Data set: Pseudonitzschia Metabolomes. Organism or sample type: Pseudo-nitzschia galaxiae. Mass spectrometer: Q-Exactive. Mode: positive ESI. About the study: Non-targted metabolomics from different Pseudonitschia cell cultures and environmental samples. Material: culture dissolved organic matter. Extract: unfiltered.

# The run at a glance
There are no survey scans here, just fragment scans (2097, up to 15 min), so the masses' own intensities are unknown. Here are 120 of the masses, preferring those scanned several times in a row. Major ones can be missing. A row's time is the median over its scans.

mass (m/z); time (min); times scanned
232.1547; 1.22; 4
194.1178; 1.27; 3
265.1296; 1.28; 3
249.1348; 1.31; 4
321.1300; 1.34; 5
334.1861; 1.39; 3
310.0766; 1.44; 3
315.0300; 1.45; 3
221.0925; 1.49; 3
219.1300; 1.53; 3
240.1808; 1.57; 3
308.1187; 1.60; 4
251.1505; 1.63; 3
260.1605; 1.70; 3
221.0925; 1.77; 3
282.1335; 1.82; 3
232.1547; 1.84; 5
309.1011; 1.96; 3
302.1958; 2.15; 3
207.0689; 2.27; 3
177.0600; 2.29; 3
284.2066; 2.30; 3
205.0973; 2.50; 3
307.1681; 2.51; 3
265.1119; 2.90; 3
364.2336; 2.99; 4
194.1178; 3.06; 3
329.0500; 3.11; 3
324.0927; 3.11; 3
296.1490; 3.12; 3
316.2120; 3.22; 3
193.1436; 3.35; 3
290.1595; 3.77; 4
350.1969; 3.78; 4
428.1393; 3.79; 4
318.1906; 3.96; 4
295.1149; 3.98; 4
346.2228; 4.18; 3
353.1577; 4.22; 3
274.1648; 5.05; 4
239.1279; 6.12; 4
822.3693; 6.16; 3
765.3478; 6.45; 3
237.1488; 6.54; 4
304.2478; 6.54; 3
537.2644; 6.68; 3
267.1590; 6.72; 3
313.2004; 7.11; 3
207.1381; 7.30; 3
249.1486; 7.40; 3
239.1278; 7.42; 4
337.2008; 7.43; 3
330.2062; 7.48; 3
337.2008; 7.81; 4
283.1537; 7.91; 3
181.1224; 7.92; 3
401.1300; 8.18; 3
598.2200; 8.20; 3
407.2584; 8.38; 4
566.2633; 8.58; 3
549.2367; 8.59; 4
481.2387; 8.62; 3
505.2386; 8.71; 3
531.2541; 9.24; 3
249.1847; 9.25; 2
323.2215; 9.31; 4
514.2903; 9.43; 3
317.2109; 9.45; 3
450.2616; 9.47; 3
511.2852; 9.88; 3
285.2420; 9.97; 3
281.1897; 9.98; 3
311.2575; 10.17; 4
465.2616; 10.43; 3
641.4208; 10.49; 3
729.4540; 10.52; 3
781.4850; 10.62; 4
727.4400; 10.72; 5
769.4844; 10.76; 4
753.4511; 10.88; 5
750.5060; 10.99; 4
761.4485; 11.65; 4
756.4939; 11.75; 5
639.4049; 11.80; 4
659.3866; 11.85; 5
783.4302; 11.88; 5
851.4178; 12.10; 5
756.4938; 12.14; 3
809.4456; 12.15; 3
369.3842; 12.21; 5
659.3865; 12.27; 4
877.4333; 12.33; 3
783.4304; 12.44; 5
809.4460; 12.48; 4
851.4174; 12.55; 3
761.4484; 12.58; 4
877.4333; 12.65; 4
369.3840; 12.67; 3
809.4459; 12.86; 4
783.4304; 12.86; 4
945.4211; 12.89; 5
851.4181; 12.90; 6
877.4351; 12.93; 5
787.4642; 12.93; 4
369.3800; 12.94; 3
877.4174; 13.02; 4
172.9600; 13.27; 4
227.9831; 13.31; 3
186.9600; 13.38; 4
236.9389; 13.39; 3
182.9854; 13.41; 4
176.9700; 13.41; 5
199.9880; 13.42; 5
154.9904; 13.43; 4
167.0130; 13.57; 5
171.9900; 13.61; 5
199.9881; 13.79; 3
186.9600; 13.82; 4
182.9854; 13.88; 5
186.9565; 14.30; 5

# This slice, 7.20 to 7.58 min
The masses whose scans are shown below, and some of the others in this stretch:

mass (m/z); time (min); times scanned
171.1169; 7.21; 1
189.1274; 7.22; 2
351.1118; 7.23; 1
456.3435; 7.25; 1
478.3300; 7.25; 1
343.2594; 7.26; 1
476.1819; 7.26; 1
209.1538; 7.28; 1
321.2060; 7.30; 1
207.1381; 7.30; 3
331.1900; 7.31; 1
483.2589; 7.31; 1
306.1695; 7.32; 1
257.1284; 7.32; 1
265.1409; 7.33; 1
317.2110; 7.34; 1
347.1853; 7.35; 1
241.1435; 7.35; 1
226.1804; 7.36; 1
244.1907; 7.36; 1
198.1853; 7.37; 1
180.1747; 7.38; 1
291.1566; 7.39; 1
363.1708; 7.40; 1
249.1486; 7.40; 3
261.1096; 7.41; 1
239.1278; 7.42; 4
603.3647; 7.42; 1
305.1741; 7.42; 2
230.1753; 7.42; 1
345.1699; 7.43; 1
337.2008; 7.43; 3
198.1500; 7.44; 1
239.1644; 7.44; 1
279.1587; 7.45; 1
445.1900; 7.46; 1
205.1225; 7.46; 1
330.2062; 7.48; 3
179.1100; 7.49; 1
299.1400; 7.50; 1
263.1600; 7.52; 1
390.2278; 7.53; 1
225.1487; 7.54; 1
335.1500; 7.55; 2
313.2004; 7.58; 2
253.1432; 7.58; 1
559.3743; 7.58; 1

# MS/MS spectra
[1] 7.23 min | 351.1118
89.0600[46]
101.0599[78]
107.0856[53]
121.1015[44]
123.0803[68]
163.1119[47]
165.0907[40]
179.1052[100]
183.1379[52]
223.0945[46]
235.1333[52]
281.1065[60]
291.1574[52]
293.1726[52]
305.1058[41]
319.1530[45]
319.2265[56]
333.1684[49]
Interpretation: Candidate ion formulas, none certain: C15H19N4O4S+ 0.13. Precursor loses CH2O2 to 305.1058. Low-mass fragments fit 163.1119 C11H15O+, 123.0803 C8H11O+, 121.1015 C9H13+, 107.0856 C8H11+, 101.0599 C5H9O2+, 89.0600 C4H9O2+.

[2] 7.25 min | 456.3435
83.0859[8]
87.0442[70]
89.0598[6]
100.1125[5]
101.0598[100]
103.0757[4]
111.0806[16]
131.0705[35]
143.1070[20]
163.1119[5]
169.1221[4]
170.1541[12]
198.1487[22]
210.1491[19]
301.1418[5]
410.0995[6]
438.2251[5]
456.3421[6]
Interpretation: Likely formula C24H45N3O5 ([M+H]+, ion C24H46N3O5+). A better scan would help confirm this.
Peak assignments: 83.0859 C6H11+; 87.0442 C4H7O2+; 100.1125 C6H14N+; 101.0598 C5H9O2+; 103.0757 C5H11O2+; 111.0806 C7H11O+; 131.0705 C6H11O3+; 143.1070 C8H15O2+; 163.1119 C11H15O+; 170.1541 C10H20NO+; 198.1487 C11H20NO2+; 210.1491 C12H20NO2+; 456.3421 C24H46N3O5+ precursor

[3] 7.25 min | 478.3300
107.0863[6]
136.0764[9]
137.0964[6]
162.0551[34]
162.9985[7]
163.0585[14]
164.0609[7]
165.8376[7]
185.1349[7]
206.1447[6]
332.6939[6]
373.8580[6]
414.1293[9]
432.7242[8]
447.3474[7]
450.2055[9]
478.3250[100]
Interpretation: Low-mass fragments fit 137.0964 C9H13O+, 136.0764 C8H10NO+.

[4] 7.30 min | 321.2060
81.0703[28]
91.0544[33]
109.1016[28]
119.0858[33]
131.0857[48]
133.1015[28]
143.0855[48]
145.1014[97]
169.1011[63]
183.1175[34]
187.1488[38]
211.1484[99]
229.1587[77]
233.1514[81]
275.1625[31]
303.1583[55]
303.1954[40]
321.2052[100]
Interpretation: Likely formula C19H28O4 ([M+H]+, ion C19H29O4+).
Peak assignments: 81.0703 C6H9+; 91.0544 C7H7+; 109.1016 C8H13+; 119.0858 C9H11+; 131.0857 C10H11+; 133.1015 C10H13+; 143.0855 C11H11+; 145.1014 C11H13+; 169.1011 C13H13+; 187.1488 C14H19+; 211.1484 C16H19+; 229.1587 C16H21O+; 303.1954 C19H27O3+; 321.2052 C19H29O4+ precursor

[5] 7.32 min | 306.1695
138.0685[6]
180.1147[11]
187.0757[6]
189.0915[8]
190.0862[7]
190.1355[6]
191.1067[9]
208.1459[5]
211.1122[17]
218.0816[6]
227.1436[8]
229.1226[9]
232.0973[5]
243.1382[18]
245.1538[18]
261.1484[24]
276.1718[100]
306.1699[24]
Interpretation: Candidate ion formulas, none certain: C17H24NO4+ 0.66. Under C17H24NO4+: assigned ions: 261.1484 C16H21O3+, 245.1538 C16H21O2+, 243.1382 C16H19O2+, 232.0973 C13H14NO3+, 229.1226 C15H17O2+, 227.1436 C16H19O+, 218.0816 C12H12NO3+, 211.1122 C15H15O+, 191.1067 C12H15O2+, 190.0862 C11H12NO2+, 189.0915 C12H13O2+, 187.0757 C12H11O2+. Precursor loses CH3NO to 261.1484.

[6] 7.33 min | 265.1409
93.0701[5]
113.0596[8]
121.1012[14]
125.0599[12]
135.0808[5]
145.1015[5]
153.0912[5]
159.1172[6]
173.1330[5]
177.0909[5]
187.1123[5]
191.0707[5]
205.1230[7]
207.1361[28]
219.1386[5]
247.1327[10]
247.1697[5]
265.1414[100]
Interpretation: Tentative composition C13H22NaO4+. A better scan would help confirm this.
Peak assignments: 93.0701 C7H9+; 113.0596 C6H9O2+; 121.1012 C9H13+; 125.0599 C7H9O2+; 135.0808 C9H11O+; 145.1015 C11H13+; 153.0912 C9H13O2+; 159.1172 C12H15+; 173.1330 C13H17+; 177.0909 C11H13O2+; 187.1123 C13H15O+; 205.1230 C13H17O2+; 207.1361 C11H20NaO2+; 265.1414 C13H22NaO4+ precursor

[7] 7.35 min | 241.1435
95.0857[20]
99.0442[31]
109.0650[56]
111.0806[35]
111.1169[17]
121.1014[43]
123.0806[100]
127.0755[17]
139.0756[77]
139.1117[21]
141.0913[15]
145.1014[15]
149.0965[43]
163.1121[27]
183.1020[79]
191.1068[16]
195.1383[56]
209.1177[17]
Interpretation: Ion formula C13H21O4+; adduct and structure open.
Peak assignments: 95.0857 C7H11+; 99.0442 C5H7O2+; 109.0650 C7H9O+; 111.0806 C7H11O+; 111.1169 C8H15+; 121.1014 C9H13+; 123.0806 C8H11O+; 127.0755 C7H11O2+; 139.0756 C8H11O2+; 139.1117 C9H15O+; 141.0913 C8H13O2+; 145.1014 C11H13+; 149.0965 C10H13O+; 163.1121 C11H15O+; 183.1020 C10H15O3+; 191.1068 C12H15O2+; 195.1383 C12H19O2+; 209.1177 C12H17O3+

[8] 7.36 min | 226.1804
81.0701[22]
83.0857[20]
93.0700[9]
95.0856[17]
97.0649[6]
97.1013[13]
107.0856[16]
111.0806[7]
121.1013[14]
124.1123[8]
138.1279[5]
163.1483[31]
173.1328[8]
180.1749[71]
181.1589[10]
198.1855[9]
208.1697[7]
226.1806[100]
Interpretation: Level 3: related to the [M+H-H2O]+ ion of Brassylic acid, O=C(O)CCCCCCCCCCCC(=O)O, with +HN -O (-0.9840 Da). Ion formula C13H24NO2+. Reads as O replaced by NH (such as acid to amide). The scaffold is a hypothesis.
Peak assignments: 81.0701 C6H9+; 83.0857 C6H11+; 93.0700 C7H9+; 95.0856 C7H11+; 97.0649 C6H9O+; 97.1013 C7H13+; 107.0856 C8H11+; 111.0806 C7H11O+; 121.1013 C9H13+; 124.1123 C8H14N+; 138.1279 C9H16N+; 163.1483 C12H19+; 173.1328 C13H17+; 180.1749 C12H22N+; 181.1589 C12H21O+; 208.1697 C13H22NO+; 226.1806 C13H24NO2+ precursor

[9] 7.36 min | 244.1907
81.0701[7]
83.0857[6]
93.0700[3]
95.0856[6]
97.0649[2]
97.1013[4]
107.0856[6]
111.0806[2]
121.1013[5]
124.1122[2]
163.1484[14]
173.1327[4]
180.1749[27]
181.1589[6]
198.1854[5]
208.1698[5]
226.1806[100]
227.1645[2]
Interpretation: Likely formula C13H25NO3 ([M+H]+, ion C13H26NO3+). Class: Fatty Acyls.
Peak assignments: 81.0701 C6H9+; 83.0857 C6H11+; 95.0856 C7H11+; 97.1013 C7H13+; 107.0856 C8H11+; 121.1013 C9H13+; 163.1484 C12H19+; 180.1749 C12H22N+; 181.1589 C12H21O+; 198.1854 C12H24NO+; 208.1698 C13H22NO+; 226.1806 C13H24NO2+
Ranked candidates for C13H25NO3 [M+H]+: 13-amino-13-oxotridecanoic acid, NC(=O)CCCCCCCCCCCC(=O)O (in silico) (21%); not listed (79%)

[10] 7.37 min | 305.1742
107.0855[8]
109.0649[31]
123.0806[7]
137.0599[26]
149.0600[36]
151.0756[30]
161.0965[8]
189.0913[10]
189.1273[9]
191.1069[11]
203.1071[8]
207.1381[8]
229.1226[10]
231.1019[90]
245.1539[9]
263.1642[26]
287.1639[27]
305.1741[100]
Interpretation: Ion formula C18H25O4+; adduct and structure open.
Peak assignments: 107.0855 C8H11+; 109.0649 C7H9O+; 123.0806 C8H11O+; 137.0599 C8H9O2+; 149.0600 C9H9O2+; 151.0756 C9H11O2+; 161.0965 C11H13O+; 189.0913 C12H13O2+; 189.1273 C13H17O+; 191.1069 C12H15O2+; 203.1071 C13H15O2+; 207.1381 C13H19O2+; 229.1226 C15H17O2+; 231.1019 C14H15O3+; 245.1539 C16H21O2+; 263.1642 C16H23O3+; 287.1639 C18H23O3+; 305.1741 C18H25O4+ precursor

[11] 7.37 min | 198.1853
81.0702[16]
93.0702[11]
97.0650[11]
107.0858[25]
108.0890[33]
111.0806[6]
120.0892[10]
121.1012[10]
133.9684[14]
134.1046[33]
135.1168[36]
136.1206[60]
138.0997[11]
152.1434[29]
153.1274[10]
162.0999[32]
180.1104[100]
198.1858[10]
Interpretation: Ion formula C12H24NO+; adduct and structure open. A better scan would help confirm this. Some main peaks are unassigned, so the spectrum may be mixed.

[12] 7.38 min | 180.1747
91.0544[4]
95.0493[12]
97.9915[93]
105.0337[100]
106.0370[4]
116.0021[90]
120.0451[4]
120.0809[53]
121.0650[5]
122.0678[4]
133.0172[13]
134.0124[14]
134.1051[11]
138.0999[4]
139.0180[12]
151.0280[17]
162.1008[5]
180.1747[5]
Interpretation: Tentative composition C12H22N+. Another ion of the same compound would help confirm this. Some main peaks are unassigned, so the spectrum may be mixed.

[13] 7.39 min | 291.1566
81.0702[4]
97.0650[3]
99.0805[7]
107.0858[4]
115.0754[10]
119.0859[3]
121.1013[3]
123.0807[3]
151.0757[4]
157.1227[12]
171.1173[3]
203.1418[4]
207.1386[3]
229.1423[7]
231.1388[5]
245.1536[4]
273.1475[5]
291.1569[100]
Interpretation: Likely formula C15H24O4 ([M+Na]+, ion C15H24NaO4+).
Peak assignments: 81.0702 C6H9+; 97.0650 C6H9O+; 99.0805 C6H11O+; 107.0858 C8H11+; 115.0754 C6H11O2+; 119.0859 C9H11+; 121.1013 C9H13+; 123.0807 C8H11O+; 151.0757 C9H11O2+; 157.1227 C9H17O2+; 171.1173 C13H15+; 203.1418 C12H20NaO+; 207.1386 C13H19O2+; 231.1388 C15H19O2+; 291.1569 C15H24NaO4+ precursor

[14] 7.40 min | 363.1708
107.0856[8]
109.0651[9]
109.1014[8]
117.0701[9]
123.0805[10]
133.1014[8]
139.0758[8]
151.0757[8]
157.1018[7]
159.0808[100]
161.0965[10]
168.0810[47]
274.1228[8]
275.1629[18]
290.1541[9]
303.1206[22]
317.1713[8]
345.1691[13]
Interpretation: Candidate ion formulas, none certain: C22H23N2O3+ 0.76; C14H27N4O5S+ 0.09. If right, neutral C22H22N2O3, [M+H]+. Under C22H23N2O3+: assigned product ions: 290.1541 C20H20NO+, 274.1228 C19H16NO+, 168.0810 C12H10N+, 161.0965 C11H13O+, 159.0808 C11H11O+, 157.1018 C12H13+, 151.0757 C9H11O2+, 139.0758 C8H11O2+, 133.1014 C10H13+, 123.0805 C8H11O+, 117.0701 C9H9+, 109.1014 C8H13+, 109.0651 C7H9O+, 107.0856 C8H11+.

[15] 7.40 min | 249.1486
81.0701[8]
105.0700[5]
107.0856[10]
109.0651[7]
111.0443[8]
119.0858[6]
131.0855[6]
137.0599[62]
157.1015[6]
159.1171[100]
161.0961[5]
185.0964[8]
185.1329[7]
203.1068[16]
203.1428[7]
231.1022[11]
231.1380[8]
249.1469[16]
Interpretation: Ion formula C15H21O3+; adduct and structure open.
Peak assignments: 81.0701 C6H9+; 105.0700 C8H9+; 107.0856 C8H11+; 109.0651 C7H9O+; 111.0443 C6H7O2+; 119.0858 C9H11+; 131.0855 C10H11+; 137.0599 C8H9O2+; 157.1015 C12H13+; 159.1171 C12H15+; 161.0961 C11H13O+; 185.0964 C13H13O+; 185.1329 C14H17+; 203.1068 C13H15O2+; 203.1428 C14H19O+; 231.1380 C15H19O2+; 249.1469 C15H21O3+ precursor

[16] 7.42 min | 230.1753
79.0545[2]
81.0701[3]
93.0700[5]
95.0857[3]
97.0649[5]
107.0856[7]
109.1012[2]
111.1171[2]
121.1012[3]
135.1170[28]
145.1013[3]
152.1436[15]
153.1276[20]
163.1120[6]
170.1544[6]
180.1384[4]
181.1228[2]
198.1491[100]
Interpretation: Likely formula C12H23NO3 ([M+H]+, ion C12H24NO3+). Class: Fatty Acyls.
Peak assignments: 93.0700 C7H9+; 97.0649 C6H9O+; 107.0856 C8H11+; 135.1170 C10H15+; 152.1436 C10H18N+; 153.1276 C10H17O+; 163.1120 C11H15O+; 170.1544 C10H20NO+; 180.1384 C11H18NO+; 198.1491 C11H20NO2+

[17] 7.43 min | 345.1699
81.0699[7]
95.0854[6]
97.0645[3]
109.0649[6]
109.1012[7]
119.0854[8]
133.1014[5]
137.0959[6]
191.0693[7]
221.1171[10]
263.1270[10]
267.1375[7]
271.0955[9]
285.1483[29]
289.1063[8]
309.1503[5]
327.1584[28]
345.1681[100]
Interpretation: Ion formula C20H25O5+; adduct and structure open.
Peak assignments: 81.0699 C6H9+; 95.0854 C7H11+; 97.0645 C6H9O+; 109.0649 C7H9O+; 109.1012 C8H13+; 119.0854 C9H11+; 133.1014 C10H13+; 137.0959 C9H13O+; 221.1171 C13H17O3+; 267.1375 C18H19O2+; 285.1483 C18H21O3+; 327.1584 C20H23O4+; 345.1681 C20H25O5+ precursor

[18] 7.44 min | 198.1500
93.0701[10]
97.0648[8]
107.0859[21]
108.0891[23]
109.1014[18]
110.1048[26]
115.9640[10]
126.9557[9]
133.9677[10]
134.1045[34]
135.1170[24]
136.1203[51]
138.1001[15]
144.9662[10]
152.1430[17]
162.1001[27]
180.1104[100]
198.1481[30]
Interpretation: Precursor loses C3H9NO2 to 107.0859. Low-mass fragments fit 152.1430 C10H18N+, 135.1170 C10H15+, 109.1014 C8H13+, 107.0859 C8H11+, 97.0648 C6H9O+, 93.0701 C7H9+.

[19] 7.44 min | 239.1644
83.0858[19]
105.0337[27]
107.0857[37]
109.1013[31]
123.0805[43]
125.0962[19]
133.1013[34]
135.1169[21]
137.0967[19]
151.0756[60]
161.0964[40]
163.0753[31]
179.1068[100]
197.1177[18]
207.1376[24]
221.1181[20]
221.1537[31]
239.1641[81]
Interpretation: Ion formula C14H23O3+; adduct and structure open.
Peak assignments: 83.0858 C6H11+; 105.0337 C7H5O+; 107.0857 C8H11+; 109.1013 C8H13+; 123.0805 C8H11O+; 125.0962 C8H13O+; 133.1013 C10H13+; 135.1169 C10H15+; 137.0967 C9H13O+; 151.0756 C9H11O2+; 161.0964 C11H13O+; 179.1068 C11H15O2+; 197.1177 C11H17O3+; 207.1376 C13H19O2+; 221.1537 C14H21O2+; 239.1641 C14H23O3+ precursor

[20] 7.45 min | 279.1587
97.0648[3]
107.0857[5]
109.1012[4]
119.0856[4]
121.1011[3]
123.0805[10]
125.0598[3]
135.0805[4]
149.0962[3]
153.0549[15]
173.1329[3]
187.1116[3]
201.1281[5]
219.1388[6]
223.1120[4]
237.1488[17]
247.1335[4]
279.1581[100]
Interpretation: Ion formula C16H23O4+; adduct and structure open.
Peak assignments: 97.0648 C6H9O+; 107.0857 C8H11+; 109.1012 C8H13+; 119.0856 C9H11+; 121.1011 C9H13+; 123.0805 C8H11O+; 125.0598 C7H9O2+; 135.0805 C9H11O+; 149.0962 C10H13O+; 153.0549 C8H9O3+; 173.1329 C13H17+; 187.1116 C13H15O+; 201.1281 C14H17O+; 219.1388 C14H19O2+; 237.1488 C14H21O3+; 247.1335 C15H19O3+; 279.1581 C16H23O4+ precursor

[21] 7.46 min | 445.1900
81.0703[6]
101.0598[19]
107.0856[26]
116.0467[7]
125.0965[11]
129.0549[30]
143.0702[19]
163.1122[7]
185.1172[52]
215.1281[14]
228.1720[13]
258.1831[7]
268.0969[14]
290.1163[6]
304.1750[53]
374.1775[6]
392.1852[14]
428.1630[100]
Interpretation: Precursor loses NH3 to 428.1630. Low-mass fragments fit 163.1122 C11H15O+, 143.0702 C7H11O3+, 129.0549 C6H9O3+, 125.0965 C8H13O+, 107.0856 C8H11+, 101.0598 C5H9O2+, 81.0703 C6H9+.

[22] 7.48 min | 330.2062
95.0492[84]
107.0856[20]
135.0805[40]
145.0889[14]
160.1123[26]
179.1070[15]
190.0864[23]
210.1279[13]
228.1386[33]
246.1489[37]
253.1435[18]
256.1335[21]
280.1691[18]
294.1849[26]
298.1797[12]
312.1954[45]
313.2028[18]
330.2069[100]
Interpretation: Ion formula C20H28NO3+; adduct and structure open.
Peak assignments: 95.0492 C6H7O+; 107.0856 C8H11+; 135.0805 C9H11O+; 145.0889 C10H11N+•; 160.1123 C11H14N+; 179.1070 C11H15O2+; 190.0864 C11H12NO2+; 210.1279 C15H16N+; 228.1386 C15H18NO+; 246.1489 C15H20NO2+; 256.1335 C16H18NO2+; 280.1691 C19H22NO+; 294.1849 C20H24NO+; 298.1797 C19H24NO2+; 312.1954 C20H26NO2+; 330.2069 C20H28NO3+ precursor

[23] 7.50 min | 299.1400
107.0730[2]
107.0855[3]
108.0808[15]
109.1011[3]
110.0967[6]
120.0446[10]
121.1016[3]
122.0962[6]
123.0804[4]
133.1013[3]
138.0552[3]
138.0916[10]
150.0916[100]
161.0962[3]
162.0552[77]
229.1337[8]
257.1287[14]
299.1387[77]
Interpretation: Tentative composition C17H19N2O3+. A better scan would help confirm this.
Peak assignments: 108.0808 C7H10N+; 110.0967 C7H12N+; 120.0446 C7H6NO+; 122.0962 C8H12N+; 138.0916 C8H12NO+; 150.0916 C9H12NO+; 162.0552 C9H8NO2+; 229.1337 C14H17N2O+; 257.1287 C15H17N2O2+; 299.1387 C17H19N2O3+ precursor

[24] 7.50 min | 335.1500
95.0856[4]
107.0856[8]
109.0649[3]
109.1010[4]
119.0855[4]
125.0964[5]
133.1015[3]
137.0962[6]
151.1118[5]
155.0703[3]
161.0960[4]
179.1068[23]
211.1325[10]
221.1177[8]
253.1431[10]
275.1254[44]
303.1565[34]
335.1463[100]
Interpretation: Low-mass fragments fit 155.0703 C8H11O3+, 151.1118 C10H15O+, 137.0962 C9H13O+, 133.1015 C10H13+, 125.0964 C8H13O+, 119.0855 C9H11+, 109.1010 C8H13+, 109.0649 C7H9O+, 107.0856 C8H11+, 95.0856 C7H11+.

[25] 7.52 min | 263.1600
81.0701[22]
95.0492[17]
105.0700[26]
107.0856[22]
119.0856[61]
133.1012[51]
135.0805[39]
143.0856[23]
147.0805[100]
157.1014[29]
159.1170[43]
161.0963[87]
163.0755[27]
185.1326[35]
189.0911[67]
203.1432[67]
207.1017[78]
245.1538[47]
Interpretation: Low-mass fragments fit 107.0856 C8H11+, 95.0492 C6H7O+, 81.0701 C6H9+.

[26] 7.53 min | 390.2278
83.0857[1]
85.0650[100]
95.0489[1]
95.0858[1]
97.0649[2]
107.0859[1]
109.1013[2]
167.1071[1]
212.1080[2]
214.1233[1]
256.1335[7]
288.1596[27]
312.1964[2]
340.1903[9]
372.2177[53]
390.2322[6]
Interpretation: Ion formula C22H32NO5+; adduct and structure open.
Peak assignments: 85.0650 C5H9O+; 256.1335 C16H18NO2+; 288.1596 C17H22NO3+; 340.1903 C21H26NO3+; 372.2177 C22H30NO4+; 390.2322 C22H32NO5+ precursor

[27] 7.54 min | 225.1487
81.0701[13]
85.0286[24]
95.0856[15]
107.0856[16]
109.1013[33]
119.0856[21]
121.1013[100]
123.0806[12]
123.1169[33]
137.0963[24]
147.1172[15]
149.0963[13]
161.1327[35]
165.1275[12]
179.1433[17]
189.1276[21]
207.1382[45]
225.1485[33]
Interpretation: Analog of Walleminone (C=C1CC(O)C(O)C(C)C(=O)CC2C1CC2(C)C); mass difference -28.0313, -C2H4. So [M+H]+ of C13H20O3. The scaffold is a hypothesis.
Peak assignments: 81.0701 C6H9+; 95.0856 C7H11+; 107.0856 C8H11+; 109.1013 C8H13+; 119.0856 C9H11+; 121.1013 C9H13+; 123.0806 C8H11O+; 123.1169 C9H15+; 137.0963 C9H13O+; 147.1172 C11H15+; 149.0963 C10H13O+; 161.1327 C12H17+; 165.1275 C11H17O+; 179.1433 C12H19O+; 189.1276 C13H17O+; 207.1382 C13H19O2+; 225.1485 C13H21O3+ precursor

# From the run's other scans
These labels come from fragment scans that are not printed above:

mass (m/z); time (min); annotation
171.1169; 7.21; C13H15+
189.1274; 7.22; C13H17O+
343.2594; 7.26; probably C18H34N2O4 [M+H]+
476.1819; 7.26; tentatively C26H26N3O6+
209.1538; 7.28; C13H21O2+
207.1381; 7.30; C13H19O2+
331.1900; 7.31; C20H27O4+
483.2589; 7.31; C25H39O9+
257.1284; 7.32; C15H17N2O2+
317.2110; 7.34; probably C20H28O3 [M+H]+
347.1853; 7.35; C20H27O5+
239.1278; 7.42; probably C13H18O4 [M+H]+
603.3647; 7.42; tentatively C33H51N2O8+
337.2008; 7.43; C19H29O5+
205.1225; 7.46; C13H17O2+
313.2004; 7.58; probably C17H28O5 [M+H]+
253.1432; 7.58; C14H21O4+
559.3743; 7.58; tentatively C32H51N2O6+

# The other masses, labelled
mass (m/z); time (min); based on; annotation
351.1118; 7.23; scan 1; unknown
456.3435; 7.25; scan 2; probably C24H45N3O5 [M+H]+
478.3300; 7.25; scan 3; unknown
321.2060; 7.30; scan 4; probably C19H28O4 [M+H]+
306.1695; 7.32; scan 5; unknown
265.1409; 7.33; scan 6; tentatively C13H22NaO4+
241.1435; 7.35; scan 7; C13H21O4+
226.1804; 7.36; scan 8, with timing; probably [M+H-H2O]+ of the molecule that gives 244.1907 (C13H25NO3)
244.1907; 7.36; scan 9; probably C13H25NO3 [M+H]+
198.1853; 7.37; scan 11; probably C12H24NO+ (the spectrum may be mixed)
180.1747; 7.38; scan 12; tentatively C12H22N+ (the spectrum may be mixed)
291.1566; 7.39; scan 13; probably C15H24O4 [M+Na]+
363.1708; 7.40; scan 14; unknown
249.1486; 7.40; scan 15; C15H21O3+
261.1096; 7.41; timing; probably [M+Na]+ of the molecule that gives 239.1278 (C13H18O4)
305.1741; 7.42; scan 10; C18H25O4+
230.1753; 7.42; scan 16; probably C12H23NO3 [M+H]+
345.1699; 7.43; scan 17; C20H25O5+
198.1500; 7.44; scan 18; unknown
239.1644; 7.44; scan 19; C14H23O3+
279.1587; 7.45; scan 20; C16H23O4+
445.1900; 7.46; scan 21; unknown
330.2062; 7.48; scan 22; C20H28NO3+
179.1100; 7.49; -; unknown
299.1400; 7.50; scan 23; tentatively C17H19N2O3+
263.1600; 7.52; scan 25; unknown
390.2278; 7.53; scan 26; C22H32NO5+
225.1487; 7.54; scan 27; probably C13H20O3 [M+H]+
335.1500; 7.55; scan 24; unknown

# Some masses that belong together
- At 7.36 min, 2 masses probably come from one molecule, C13H25NO3: 244.1907 [M+H]+ and 226.1804 [M+H-H2O]+.
- At 7.42 min, 2 masses probably come from one molecule, C13H18O4: 239.1278 [M+H]+ and 261.1096 [M+Na]+.